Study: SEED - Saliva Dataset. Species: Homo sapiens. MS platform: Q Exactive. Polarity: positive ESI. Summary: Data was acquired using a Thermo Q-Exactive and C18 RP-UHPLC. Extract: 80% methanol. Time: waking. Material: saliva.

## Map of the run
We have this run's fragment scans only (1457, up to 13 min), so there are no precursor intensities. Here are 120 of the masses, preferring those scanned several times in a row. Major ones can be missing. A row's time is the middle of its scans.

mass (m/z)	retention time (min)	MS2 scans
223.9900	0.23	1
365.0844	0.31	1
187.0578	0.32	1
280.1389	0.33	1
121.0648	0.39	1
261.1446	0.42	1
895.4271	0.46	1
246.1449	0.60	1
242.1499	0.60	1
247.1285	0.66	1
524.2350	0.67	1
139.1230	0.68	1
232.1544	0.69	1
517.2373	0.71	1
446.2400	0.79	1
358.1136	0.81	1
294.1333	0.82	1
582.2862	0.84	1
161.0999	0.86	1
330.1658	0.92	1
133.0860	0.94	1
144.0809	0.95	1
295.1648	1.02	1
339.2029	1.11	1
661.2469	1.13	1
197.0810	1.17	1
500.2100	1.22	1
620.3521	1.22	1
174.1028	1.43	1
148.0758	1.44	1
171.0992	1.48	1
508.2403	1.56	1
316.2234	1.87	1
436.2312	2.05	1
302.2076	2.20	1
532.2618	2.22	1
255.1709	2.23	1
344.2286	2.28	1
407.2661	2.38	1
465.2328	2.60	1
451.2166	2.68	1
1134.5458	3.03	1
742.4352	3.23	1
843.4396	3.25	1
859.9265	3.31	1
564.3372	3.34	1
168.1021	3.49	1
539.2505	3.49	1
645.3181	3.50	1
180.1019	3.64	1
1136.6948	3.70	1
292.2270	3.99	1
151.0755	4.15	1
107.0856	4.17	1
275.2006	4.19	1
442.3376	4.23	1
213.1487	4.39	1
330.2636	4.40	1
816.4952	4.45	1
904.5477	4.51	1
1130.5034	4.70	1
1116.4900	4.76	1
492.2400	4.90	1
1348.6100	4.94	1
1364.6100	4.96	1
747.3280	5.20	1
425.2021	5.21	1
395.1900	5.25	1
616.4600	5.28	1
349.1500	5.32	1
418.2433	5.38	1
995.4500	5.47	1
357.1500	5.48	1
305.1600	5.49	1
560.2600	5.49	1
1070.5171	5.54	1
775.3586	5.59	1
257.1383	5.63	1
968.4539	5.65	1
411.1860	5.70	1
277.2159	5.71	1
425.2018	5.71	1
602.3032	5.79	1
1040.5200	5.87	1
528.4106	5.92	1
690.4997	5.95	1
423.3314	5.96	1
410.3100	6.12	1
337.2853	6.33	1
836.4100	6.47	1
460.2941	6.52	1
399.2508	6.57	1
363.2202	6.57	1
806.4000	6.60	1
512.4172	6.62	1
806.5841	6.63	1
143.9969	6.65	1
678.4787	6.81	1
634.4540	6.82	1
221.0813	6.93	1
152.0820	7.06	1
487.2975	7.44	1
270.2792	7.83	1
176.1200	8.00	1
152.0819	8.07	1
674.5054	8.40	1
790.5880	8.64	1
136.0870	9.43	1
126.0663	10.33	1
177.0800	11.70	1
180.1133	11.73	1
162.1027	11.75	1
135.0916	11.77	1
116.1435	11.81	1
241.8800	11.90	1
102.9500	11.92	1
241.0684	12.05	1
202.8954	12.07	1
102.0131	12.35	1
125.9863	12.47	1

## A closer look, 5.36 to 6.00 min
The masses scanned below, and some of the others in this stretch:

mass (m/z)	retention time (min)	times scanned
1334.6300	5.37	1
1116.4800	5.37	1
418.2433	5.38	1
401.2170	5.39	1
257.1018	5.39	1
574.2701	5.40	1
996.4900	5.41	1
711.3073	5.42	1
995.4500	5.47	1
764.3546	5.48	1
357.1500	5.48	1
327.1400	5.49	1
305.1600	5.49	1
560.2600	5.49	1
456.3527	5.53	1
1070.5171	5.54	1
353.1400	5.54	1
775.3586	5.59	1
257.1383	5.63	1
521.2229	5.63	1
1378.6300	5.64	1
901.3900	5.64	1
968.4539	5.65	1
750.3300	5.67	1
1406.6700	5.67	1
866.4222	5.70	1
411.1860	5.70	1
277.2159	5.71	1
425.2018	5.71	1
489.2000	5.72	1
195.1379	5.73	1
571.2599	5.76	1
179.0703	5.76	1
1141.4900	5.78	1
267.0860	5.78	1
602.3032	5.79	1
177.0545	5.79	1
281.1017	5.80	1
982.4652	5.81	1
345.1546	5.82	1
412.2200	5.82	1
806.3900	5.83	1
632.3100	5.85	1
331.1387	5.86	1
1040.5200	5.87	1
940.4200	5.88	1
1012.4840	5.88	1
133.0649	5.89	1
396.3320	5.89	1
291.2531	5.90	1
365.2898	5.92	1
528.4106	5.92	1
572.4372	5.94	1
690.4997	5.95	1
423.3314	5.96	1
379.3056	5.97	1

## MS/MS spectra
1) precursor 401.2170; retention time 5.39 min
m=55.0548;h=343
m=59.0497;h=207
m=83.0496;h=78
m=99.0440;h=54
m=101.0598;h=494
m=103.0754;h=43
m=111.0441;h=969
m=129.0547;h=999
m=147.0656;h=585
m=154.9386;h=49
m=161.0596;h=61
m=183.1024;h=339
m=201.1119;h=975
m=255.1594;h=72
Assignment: Ion formula C20H33O8+; adduct and structure open. (p = 1.00).
Fragment ions:
55.0548: C4H7+
59.0497: C3H7O+
83.0496: C5H7O+
99.0440: C5H7O2+
101.0598: C5H9O2+
103.0754: C5H11O2+
111.0441: C6H7O2+
129.0547: C6H9O3+
147.0656: C6H11O4+
161.0596: C10H9O2+
183.1024: C10H15O3+
201.1119: C10H17O4+
255.1594: C14H23O4+

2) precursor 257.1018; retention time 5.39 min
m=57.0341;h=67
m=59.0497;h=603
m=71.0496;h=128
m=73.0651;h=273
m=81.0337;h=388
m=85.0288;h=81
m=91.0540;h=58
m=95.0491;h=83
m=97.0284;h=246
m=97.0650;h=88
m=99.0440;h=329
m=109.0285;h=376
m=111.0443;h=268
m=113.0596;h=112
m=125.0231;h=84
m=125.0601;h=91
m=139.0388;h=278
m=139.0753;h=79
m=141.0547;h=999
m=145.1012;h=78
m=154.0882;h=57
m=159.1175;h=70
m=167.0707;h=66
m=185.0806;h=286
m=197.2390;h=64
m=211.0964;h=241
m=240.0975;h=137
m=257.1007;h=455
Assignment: Tentative composition C12H17O6+. This ion alone may not settle the call. (p = 0.75).
Fragment ions:
57.0341: C3H5O+
59.0497: C3H7O+
71.0496: C4H7O+
73.0651: C4H9O+
81.0337: C5H5O+
85.0288: C4H5O2+
91.0540: C7H7+
95.0491: C6H7O+
97.0284: C5H5O2+
97.0650: C6H9O+
99.0440: C5H7O2+
109.0285: C6H5O2+
111.0443: C6H7O2+
113.0596: C6H9O2+
125.0231: C6H5O3+
125.0601: C7H9O2+
139.0388: C7H7O3+
139.0753: C8H11O2+
141.0547: C7H9O3+
145.1012: C11H13+
167.0707: C9H11O3+ (C3H6O3 lost)
185.0806: C9H13O4+ (C3H4O2 lost)
211.0964: C11H15O4+ (CH2O2 lost)
257.1007: C12H17O6+ (precursor)

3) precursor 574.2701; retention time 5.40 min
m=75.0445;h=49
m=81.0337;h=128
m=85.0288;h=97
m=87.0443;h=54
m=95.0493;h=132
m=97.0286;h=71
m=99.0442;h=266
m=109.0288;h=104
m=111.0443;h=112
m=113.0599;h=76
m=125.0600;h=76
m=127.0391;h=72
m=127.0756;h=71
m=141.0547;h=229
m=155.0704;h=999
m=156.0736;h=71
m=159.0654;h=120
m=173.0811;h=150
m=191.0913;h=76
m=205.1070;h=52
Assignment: Likely formula C23H40O15 ([M+NH4]+, ion C23H44NO15+). (p = 0.81).
Fragment ions:
75.0445: C3H7O2+
81.0337: C5H5O+
85.0288: C4H5O2+
87.0443: C4H7O2+
95.0493: C6H7O+
97.0286: C5H5O2+
99.0442: C5H7O2+
109.0288: C6H5O2+
111.0443: C6H7O2+
113.0599: C6H9O2+
125.0600: C7H9O2+
127.0391: C6H7O3+
127.0756: C7H11O2+
141.0547: C7H9O3+
155.0704: C8H11O3+
159.0654: C7H11O4+
173.0811: C8H13O4+
191.0913: C8H15O5+
205.1070: C9H17O5+

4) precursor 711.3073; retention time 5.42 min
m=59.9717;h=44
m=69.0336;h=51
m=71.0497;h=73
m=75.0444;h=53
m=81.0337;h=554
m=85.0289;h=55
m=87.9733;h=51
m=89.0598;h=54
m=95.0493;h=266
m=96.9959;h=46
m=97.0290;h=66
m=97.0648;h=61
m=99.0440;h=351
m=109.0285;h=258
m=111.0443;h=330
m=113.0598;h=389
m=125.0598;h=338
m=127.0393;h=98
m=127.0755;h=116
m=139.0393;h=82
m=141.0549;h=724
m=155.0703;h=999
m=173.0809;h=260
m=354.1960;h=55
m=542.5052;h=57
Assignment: Best formula C31H50O18 as [M+H]+; not identified further.
Fragment ions:
69.0336: C4H5O+
71.0497: C4H7O+
75.0444: C3H7O2+
81.0337: C5H5O+
85.0289: C4H5O2+
89.0598: C4H9O2+
95.0493: C6H7O+
97.0290: C5H5O2+
97.0648: C6H9O+
99.0440: C5H7O2+
109.0285: C6H5O2+
111.0443: C6H7O2+
113.0598: C6H9O2+
125.0598: C7H9O2+
127.0393: C6H7O3+
127.0755: C7H11O2+
139.0393: C7H7O3+
141.0549: C7H9O3+
155.0703: C8H11O3+
173.0809: C8H13O4+

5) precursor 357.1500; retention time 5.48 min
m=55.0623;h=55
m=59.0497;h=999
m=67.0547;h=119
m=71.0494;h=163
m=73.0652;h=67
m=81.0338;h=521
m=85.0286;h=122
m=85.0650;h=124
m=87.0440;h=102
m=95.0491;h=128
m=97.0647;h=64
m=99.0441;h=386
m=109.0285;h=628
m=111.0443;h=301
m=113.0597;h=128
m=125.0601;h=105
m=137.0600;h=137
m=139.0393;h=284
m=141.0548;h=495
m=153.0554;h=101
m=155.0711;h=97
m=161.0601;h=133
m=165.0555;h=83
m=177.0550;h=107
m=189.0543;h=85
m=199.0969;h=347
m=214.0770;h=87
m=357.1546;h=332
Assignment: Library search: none. Ranked ion formulas (unconfirmed): C24H21O3+ 0.10. Fragments with one fitting formula: 155.0711 C8H11O3+, 153.0554 C8H9O3+, 141.0548 C7H9O3+, 139.0393 C7H7O3+, 125.0601 C7H9O2+, 113.0597 C6H9O2+, 111.0443 C6H7O2+, 109.0285 C6H5O2+, 99.0441 C5H7O2+, 97.0647 C6H9O+, 95.0491 C6H7O+, 87.0440 C4H7O2+, 85.0650 C5H9O+, 85.0286 C4H5O2+, 81.0338 C5H5O+, 73.0652 C4H9O+, 71.0494 C4H7O+, 67.0547 C5H7+, 59.0497 C3H7O+.

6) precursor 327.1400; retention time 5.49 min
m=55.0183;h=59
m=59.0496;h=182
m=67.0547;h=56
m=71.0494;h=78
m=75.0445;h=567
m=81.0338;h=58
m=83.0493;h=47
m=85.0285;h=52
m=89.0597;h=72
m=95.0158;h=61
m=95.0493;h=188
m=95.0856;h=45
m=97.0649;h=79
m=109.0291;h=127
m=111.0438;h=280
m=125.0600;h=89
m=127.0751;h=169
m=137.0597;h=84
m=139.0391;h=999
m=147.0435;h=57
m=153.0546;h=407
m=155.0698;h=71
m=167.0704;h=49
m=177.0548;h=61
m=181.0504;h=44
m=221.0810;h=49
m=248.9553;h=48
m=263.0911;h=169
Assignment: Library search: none. No formula scored well. Fragments with one fitting formula: 125.0600 C7H9O2+, 109.0291 C6H5O2+, 97.0649 C6H9O+, 95.0493 C6H7O+, 89.0597 C4H9O2+, 85.0285 C4H5O2+, 81.0338 C5H5O+, 75.0445 C3H7O2+, 71.0494 C4H7O+, 67.0547 C5H7+, 59.0496 C3H7O+, 55.0183 C3H3O+.

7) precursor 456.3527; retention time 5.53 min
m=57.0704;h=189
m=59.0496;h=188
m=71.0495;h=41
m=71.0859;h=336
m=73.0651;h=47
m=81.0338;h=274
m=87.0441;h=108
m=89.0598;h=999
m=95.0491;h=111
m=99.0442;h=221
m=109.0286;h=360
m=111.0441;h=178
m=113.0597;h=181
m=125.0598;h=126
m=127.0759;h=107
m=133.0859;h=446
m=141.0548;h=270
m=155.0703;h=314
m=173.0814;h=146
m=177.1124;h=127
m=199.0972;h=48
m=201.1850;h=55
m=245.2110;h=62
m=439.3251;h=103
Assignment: Tentative composition C22H50NO8+. (p = 0.56).
Ranked candidates for C22H46O8 [M+NH4]+:
CCCCCCCCOCCOCCOCCOCCOCCOCCOCCO (39%)
none of these (61%)
Fragment ions:
57.0704: C4H9+
59.0496: C3H7O+
71.0495: C4H7O+
71.0859: C5H11+
73.0651: C4H9O+
81.0338: C5H5O+
87.0441: C4H7O2+
89.0598: C4H9O2+
95.0491: C6H7O+
99.0442: C5H7O2+
109.0286: C6H5O2+
111.0441: C6H7O2+
113.0597: C6H9O2+
125.0598: C7H9O2+
127.0759: C7H11O2+
133.0859: C6H13O3+
141.0548: C7H9O3+
155.0703: C8H11O3+
173.0814: C8H13O4+
177.1124: C8H17O4+
199.0972: C10H15O4+
201.1850: C12H25O2+
245.2110: C14H29O3+

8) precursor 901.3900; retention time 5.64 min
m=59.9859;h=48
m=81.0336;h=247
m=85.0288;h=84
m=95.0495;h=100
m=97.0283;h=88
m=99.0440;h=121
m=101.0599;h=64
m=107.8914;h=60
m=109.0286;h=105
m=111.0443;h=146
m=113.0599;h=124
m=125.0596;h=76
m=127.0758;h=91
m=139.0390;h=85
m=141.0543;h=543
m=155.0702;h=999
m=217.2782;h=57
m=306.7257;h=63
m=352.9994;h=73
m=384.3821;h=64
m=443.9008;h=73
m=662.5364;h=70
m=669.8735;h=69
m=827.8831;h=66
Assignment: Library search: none. No formula scored well. Fragments with one fitting formula: 155.0702 C8H11O3+, 139.0390 C7H7O3+, 127.0758 C7H11O2+, 125.0596 C7H9O2+, 113.0599 C6H9O2+, 111.0443 C6H7O2+, 109.0286 C6H5O2+, 101.0599 C5H9O2+, 99.0440 C5H7O2+, 97.0283 C5H5O2+, 95.0495 C6H7O+, 85.0288 C4H5O2+, 81.0336 C5H5O+.

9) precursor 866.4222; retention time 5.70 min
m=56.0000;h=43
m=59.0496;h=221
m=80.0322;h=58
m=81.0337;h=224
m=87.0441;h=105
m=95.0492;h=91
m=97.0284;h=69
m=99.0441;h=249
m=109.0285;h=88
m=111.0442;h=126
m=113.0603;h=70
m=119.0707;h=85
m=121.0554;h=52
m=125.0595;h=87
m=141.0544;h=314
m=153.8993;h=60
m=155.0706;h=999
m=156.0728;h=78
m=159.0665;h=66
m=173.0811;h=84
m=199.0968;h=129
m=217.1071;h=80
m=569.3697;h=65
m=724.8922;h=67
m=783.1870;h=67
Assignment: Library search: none. No formula scored well. Fragments with one fitting formula: 159.0665 C8H7N4+, 155.0706 C8H11O3+, 119.0707 C5H11O3+, 113.0603 C6H9O2+, 111.0442 C6H7O2+, 109.0285 C6H5O2+, 99.0441 C5H7O2+, 97.0284 C5H5O2+, 95.0492 C6H7O+, 87.0441 C4H7O2+, 81.0337 C5H5O+, 59.0496 C3H7O+.

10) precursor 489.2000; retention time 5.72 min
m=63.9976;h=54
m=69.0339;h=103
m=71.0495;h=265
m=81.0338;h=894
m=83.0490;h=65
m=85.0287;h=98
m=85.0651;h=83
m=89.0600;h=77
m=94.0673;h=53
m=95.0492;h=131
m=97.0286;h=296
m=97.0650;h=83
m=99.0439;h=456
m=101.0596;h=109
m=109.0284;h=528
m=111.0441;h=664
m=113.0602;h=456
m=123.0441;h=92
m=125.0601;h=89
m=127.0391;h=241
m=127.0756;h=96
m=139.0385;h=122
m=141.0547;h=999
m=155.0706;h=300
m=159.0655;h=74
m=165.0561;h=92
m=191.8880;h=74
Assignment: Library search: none. No formula scored well. Fragments with one fitting formula: 159.0655 C7H11O4+, 155.0706 C8H11O3+, 141.0547 C7H9O3+, 127.0756 C7H11O2+, 127.0391 C6H7O3+, 125.0601 C7H9O2+, 123.0441 C7H7O2+, 113.0602 C6H9O2+, 111.0441 C6H7O2+, 109.0284 C6H5O2+, 101.0596 C5H9O2+, 97.0650 C6H9O+, 97.0286 C5H5O2+, 95.0492 C6H7O+, 89.0600 C4H9O2+, 85.0651 C5H9O+, 85.0287 C4H5O2+, 83.0490 C5H7O+, 81.0338 C5H5O+, 71.0495 C4H7O+, 69.0339 C4H5O+.

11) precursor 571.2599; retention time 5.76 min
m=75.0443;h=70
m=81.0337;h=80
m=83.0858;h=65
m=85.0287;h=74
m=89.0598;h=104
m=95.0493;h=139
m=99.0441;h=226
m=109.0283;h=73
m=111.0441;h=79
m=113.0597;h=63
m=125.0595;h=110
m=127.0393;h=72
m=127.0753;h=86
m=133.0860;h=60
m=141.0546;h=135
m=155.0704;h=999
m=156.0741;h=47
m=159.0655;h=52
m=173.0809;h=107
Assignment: Tentative composition C24H43O15+. (p = 0.82).
Fragment ions:
75.0443: C3H7O2+
81.0337: C5H5O+
83.0858: C6H11+
85.0287: C4H5O2+
89.0598: C4H9O2+
95.0493: C6H7O+
99.0441: C5H7O2+
109.0283: C6H5O2+
111.0441: C6H7O2+
113.0597: C6H9O2+
125.0595: C7H9O2+
127.0393: C6H7O3+
127.0753: C7H11O2+
133.0860: C6H13O3+
141.0546: C7H9O3+
155.0704: C8H11O3+
159.0655: C7H11O4+
173.0809: C8H13O4+

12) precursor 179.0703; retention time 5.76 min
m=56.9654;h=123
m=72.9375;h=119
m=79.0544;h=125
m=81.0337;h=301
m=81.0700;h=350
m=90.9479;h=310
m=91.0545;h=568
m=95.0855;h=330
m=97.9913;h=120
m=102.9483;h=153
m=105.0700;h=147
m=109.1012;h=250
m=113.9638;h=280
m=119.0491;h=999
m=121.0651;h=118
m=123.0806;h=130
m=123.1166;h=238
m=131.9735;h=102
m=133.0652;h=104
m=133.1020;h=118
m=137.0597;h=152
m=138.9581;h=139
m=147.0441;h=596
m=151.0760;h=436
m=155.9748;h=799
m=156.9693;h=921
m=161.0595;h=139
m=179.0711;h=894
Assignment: Ion formula C10H11O3+; adduct and structure open. (p = 1.00).
Ranked candidates for C10H10O3 [M+H]+:
Methyl 4-hydroxycinnamate, COC(=O)C=Cc1ccc(O)cc1 (26%)
Coniferyl aldehyde, COc1cc(C=CC=O)ccc1O (4%)
methyl 4-oxo-3a,6a-dihydro-3H-pentalene-1-carboxylate, COC(=O)C1=CCC2C(=O)C=CC12 (4%)
none of these (66%)
Fragment ions:
79.0544: C6H7+
81.0337: C5H5O+ (C5H6O2 lost)
81.0700: C6H9+ (C4H2O3 lost)
91.0545: C7H7+ (C3H4O3 lost)
95.0855: C7H11+ (C3O3 lost)
105.0700: C8H9+ (C2H2O3 lost)
119.0491: C8H7O+ (C2H4O2 lost)
121.0651: C8H9O+ (C2H2O2 lost)
123.0806: C8H11O+ (C2O2 lost)
133.0652: C9H9O+ (CH2O2 lost)
137.0597: C8H9O2+ (C2H2O lost)
147.0441: C9H7O2+ (CH4O lost)
151.0760: C9H11O2+ (CO lost)
161.0595: C10H9O2+ (H2O lost)
179.0711: C10H11O3+ (precursor)

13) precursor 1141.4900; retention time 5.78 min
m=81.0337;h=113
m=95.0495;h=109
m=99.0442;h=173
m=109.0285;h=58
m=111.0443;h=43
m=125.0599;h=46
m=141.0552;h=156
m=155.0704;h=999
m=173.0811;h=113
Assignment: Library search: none. No formula scored well. Fragments with one fitting formula: 155.0704 C8H11O3+, 141.0552 C7H9O3+, 109.0285 C6H5O2+, 99.0442 C5H7O2+, 95.0495 C6H7O+, 81.0337 C5H5O+.

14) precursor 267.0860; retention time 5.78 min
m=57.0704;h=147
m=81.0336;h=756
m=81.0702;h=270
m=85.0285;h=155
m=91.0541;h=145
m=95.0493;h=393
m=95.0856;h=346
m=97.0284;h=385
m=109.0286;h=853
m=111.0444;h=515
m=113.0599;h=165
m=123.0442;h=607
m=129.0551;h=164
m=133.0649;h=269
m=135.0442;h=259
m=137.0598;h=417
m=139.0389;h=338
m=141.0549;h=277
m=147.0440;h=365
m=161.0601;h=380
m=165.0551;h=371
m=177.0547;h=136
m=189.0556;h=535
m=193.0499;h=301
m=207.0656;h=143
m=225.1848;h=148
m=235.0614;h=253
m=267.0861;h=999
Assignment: Tentative composition C13H15O6+. (p = 0.63).
Fragment ions:
57.0704: C4H9+
81.0336: C5H5O+
81.0702: C6H9+
85.0285: C4H5O2+
91.0541: C7H7+
95.0493: C6H7O+
95.0856: C7H11+
97.0284: C5H5O2+
109.0286: C6H5O2+
111.0444: C6H7O2+
113.0599: C6H9O2+
123.0442: C7H7O2+
129.0551: C6H9O3+
133.0649: C9H9O+
135.0442: C8H7O2+
137.0598: C8H9O2+
139.0389: C7H7O3+
141.0549: C7H9O3+
147.0440: C9H7O2+
161.0601: C10H9O2+
165.0551: C9H9O3+
177.0547: C10H9O3+ (C3H6O3 lost)
189.0556: C11H9O3+ (C2H6O3 lost)
193.0499: C10H9O4+ (C3H6O2 lost)
207.0656: C11H11O4+ (C2H4O2 lost)
235.0614: C12H11O5+ (CH4O lost)
267.0861: C13H15O6+ (precursor)

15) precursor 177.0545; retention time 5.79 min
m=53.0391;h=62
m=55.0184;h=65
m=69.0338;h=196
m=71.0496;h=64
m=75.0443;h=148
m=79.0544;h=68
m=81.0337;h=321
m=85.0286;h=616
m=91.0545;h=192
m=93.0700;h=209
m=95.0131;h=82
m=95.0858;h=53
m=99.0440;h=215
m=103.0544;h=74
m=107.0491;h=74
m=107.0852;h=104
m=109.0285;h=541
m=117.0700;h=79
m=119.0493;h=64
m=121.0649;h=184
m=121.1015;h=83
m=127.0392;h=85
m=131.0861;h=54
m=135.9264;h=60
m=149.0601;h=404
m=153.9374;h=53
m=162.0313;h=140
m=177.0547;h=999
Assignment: Ion formula C10H9O3+; adduct and structure open. (p = 0.99).
Fragment ions:
53.0391: C4H5+
55.0184: C3H3O+
69.0338: C4H5O+
79.0544: C6H7+ (C4H2O3 lost)
81.0337: C5H5O+ (C5H4O2 lost)
85.0286: C4H5O2+ (C6H4O lost)
91.0545: C7H7+ (C3H2O3 lost)
93.0700: C7H9+ (C3O3 lost)
95.0131: C5H3O2+ (C5H6O lost)
103.0544: C8H7+ (C2H2O3 lost)
107.0491: C7H7O+ (C3H2O2 lost)
109.0285: C6H5O2+ (C4H4O lost)
119.0493: C8H7O+ (C2H2O2 lost)
121.0649: C8H9O+ (C2O2 lost)
127.0392: C6H7O3+ (C4H2 lost)
149.0601: C9H9O2+ (CO lost)
162.0313: C9H6O3+•
177.0547: C10H9O3+ (precursor)

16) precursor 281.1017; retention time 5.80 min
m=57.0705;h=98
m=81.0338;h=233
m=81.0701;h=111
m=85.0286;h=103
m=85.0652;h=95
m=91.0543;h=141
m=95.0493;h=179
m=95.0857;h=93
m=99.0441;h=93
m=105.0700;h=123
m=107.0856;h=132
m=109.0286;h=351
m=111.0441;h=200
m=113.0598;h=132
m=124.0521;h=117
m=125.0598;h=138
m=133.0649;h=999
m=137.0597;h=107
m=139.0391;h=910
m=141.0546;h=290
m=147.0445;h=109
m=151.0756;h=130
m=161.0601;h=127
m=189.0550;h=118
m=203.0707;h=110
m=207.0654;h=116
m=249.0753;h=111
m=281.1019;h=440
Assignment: Tentative composition C14H17O6+. (p = 0.56).
Fragment ions:
57.0705: C4H9+
81.0338: C5H5O+
81.0701: C6H9+
85.0286: C4H5O2+
85.0652: C5H9O+
91.0543: C7H7+
95.0493: C6H7O+
95.0857: C7H11+
99.0441: C5H7O2+
105.0700: C8H9+
107.0856: C8H11+
109.0286: C6H5O2+
111.0441: C6H7O2+
113.0598: C6H9O2+
124.0521: C7H8O2+•
125.0598: C7H9O2+
133.0649: C9H9O+
137.0597: C8H9O2+
139.0391: C7H7O3+
141.0546: C7H9O3+
147.0445: C9H7O2+
151.0756: C9H11O2+
161.0601: C10H9O2+
189.0550: C11H9O3+ (C3H8O3 lost)
203.0707: C12H11O3+ (C2H6O3 lost)
207.0654: C11H11O4+ (C3H6O2 lost)
249.0753: C13H13O5+ (CH4O lost)
281.1019: C14H17O6+ (precursor)

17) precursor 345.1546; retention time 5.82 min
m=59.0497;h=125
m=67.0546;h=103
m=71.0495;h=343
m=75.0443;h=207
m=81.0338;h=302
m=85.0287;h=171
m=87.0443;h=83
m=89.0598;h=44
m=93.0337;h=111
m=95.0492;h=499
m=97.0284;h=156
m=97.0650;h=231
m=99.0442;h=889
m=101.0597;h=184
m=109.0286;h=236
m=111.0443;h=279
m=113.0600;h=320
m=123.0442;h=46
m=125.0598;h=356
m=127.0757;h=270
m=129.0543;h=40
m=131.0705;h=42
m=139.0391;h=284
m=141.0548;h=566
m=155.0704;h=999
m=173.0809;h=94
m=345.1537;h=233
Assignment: Ion formula C16H25O8+; adduct and structure open. (p = 0.93).
Fragment ions:
59.0497: C3H7O+
67.0546: C5H7+
71.0495: C4H7O+
75.0443: C3H7O2+
81.0338: C5H5O+
85.0287: C4H5O2+
87.0443: C4H7O2+
89.0598: C4H9O2+
93.0337: C6H5O+
95.0492: C6H7O+
97.0284: C5H5O2+
97.0650: C6H9O+
99.0442: C5H7O2+
101.0597: C5H9O2+
109.0286: C6H5O2+
111.0443: C6H7O2+
113.0600: C6H9O2+
123.0442: C7H7O2+
125.0598: C7H9O2+
127.0757: C7H11O2+
129.0543: C6H9O3+
131.0705: C6H11O3+
139.0391: C7H7O3+
141.0548: C7H9O3+
155.0704: C8H11O3+
173.0809: C8H13O4+
345.1537: C16H25O8+ (precursor)

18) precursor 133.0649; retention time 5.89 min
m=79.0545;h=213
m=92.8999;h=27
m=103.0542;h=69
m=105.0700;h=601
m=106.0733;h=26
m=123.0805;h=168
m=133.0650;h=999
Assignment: Ion formula C9H9O+; adduct and structure open. (p = 1.00). Class: Benzene and substituted derivatives.
Fragment ions:
79.0545: C6H7+ (C3H2O lost)
103.0542: C8H7+ (CH2O lost)
105.0700: C8H9+ (CO lost)
133.0650: C9H9O+ (precursor)

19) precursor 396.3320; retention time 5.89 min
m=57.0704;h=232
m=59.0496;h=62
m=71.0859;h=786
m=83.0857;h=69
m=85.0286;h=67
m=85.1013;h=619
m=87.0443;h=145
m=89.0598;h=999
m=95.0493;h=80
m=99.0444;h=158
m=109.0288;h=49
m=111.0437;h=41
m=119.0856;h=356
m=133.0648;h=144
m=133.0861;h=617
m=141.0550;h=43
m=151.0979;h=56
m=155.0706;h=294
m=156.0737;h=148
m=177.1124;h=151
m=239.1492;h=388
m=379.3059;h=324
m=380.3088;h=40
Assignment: Likely formula C20H42O6 ([M+NH4]+, ion C20H46NO6+). (p = 0.94). Class: Organooxygen compounds.
Ranked candidates for C20H42O6 [M+NH4]+:
2-[2-[2-[2-(2-decoxyethoxy)ethoxy]ethoxy]ethoxy]ethanol, CCCCCCCCCCOCCOCCOCCOCCOCCO (52%)
CCCCC(C)CCCCOCCOCCOCCOCCOCCO (6%)
CCCCCCC(C)CCOCCOCCOCCOCCOCCO (5%)
CC(C)CCCCCCCOCCOCCOCCOCCOCCO (4%)
CCCCCC(C)CCCOCCOCCOCCOCCOCCO (4%)
none of these (29%)
Fragment ions:
57.0704: C4H9+
59.0496: C3H7O+
71.0859: C5H11+
83.0857: C6H11+
85.0286: C4H5O2+
85.1013: C6H13+
87.0443: C4H7O2+
89.0598: C4H9O2+
95.0493: C6H7O+
99.0444: C5H7O2+
109.0288: C6H5O2+
111.0437: C6H7O2+
119.0856: C9H11+
133.0648: C9H9O+
133.0861: C6H13O3+
141.0550: C7H9O3+
155.0706: C8H11O3+
177.1124: C8H17O4+
239.1492: C10H23O6+
379.3059: C20H43O6+ (NH3 lost)

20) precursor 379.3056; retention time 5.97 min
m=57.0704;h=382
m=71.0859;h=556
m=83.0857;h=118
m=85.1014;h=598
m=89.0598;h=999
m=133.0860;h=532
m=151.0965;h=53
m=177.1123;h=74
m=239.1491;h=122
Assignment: Elutes with scan 19, and the two masses fit one molecule, C20H42O6, as [M+NH4]+ there and [M+H]+ here. [M+H]+ of C20H42O6; a weak lead is 2-[2-[2-[2-(2-decoxyethoxy)ethoxy]ethoxy]ethoxy]ethanol, CCCCCCCCCCOCCOCCOCCOCCOCCO or something close to it. (p = 0.63).
Fragment ions:
57.0704: C4H9+
71.0859: C5H11+
83.0857: C6H11+
85.1014: C6H13+
89.0598: C4H9O2+
133.0860: C6H13O3+
151.0965: C6H15O4+
177.1123: C8H17O4+
239.1491: C10H23O6+

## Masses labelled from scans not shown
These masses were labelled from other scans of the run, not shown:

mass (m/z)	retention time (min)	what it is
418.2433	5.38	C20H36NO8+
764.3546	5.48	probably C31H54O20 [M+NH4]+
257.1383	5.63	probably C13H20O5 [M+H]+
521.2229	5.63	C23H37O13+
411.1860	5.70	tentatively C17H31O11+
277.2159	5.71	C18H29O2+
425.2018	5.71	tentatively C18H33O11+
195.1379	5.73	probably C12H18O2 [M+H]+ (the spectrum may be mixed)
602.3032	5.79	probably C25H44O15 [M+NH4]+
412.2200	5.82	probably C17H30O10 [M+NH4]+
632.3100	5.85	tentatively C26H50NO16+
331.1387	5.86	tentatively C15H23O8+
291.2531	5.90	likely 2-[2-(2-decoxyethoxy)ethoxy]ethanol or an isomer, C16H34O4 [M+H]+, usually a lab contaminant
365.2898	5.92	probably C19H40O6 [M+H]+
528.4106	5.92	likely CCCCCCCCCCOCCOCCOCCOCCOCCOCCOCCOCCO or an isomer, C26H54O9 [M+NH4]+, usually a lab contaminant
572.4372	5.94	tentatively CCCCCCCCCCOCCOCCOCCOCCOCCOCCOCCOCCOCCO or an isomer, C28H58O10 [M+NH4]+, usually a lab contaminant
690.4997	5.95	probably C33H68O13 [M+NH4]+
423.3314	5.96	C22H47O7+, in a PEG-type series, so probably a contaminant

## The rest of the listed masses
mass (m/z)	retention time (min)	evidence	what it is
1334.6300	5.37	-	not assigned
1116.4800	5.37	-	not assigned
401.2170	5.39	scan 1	C20H33O8+
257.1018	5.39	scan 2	tentatively C12H17O6+
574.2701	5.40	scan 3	probably C23H40O15 [M+NH4]+
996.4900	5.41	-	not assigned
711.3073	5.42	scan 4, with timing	probably [M+H-2H2O]+ of the molecule that gives 764.3546 (C31H54O20)
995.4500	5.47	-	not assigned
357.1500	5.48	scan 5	not assigned
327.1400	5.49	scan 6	not assigned
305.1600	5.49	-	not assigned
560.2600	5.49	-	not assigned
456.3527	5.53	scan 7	tentatively C22H50NO8+
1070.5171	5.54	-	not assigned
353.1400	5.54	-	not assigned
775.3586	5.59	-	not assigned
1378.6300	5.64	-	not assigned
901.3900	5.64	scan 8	not assigned
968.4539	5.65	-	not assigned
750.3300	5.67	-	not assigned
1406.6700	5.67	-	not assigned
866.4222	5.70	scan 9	not assigned
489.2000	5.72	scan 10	not assigned
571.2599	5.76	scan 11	tentatively C24H43O15+
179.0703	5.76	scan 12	C10H11O3+
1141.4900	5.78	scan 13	not assigned
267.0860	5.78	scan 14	tentatively C13H15O6+
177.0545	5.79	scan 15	C10H9O3+
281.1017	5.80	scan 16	tentatively C14H17O6+
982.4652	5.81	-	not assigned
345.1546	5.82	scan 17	C16H25O8+
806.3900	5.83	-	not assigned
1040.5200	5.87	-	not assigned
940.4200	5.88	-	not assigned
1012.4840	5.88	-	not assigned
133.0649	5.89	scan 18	C9H9O+
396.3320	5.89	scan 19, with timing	probably [M+NH4]+ of the molecule that gives 379.3056 (C20H42O6), usually a lab contaminant
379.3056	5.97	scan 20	tentatively 2-[2-[2-[2-(2-decoxyethoxy)ethoxy]ethoxy]ethoxy]ethanol or an isomer, C20H42O6 [M+H]+, usually a lab contaminant

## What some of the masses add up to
- At 5.48 min, 2 masses probably come from one molecule, C31H54O20: 764.3546 [M+NH4]+ and 711.3073 [M+H-2H2O]+.
- At 5.97 min, 2 masses probably come from one molecule, tentatively 2-[2-[2-[2-(2-decoxyethoxy)ethoxy]ethoxy]ethoxy]ethanol or an isomer (C20H42O6), usually a lab contaminant: 379.3056 [M+H]+ and 396.3320 [M+NH4]+.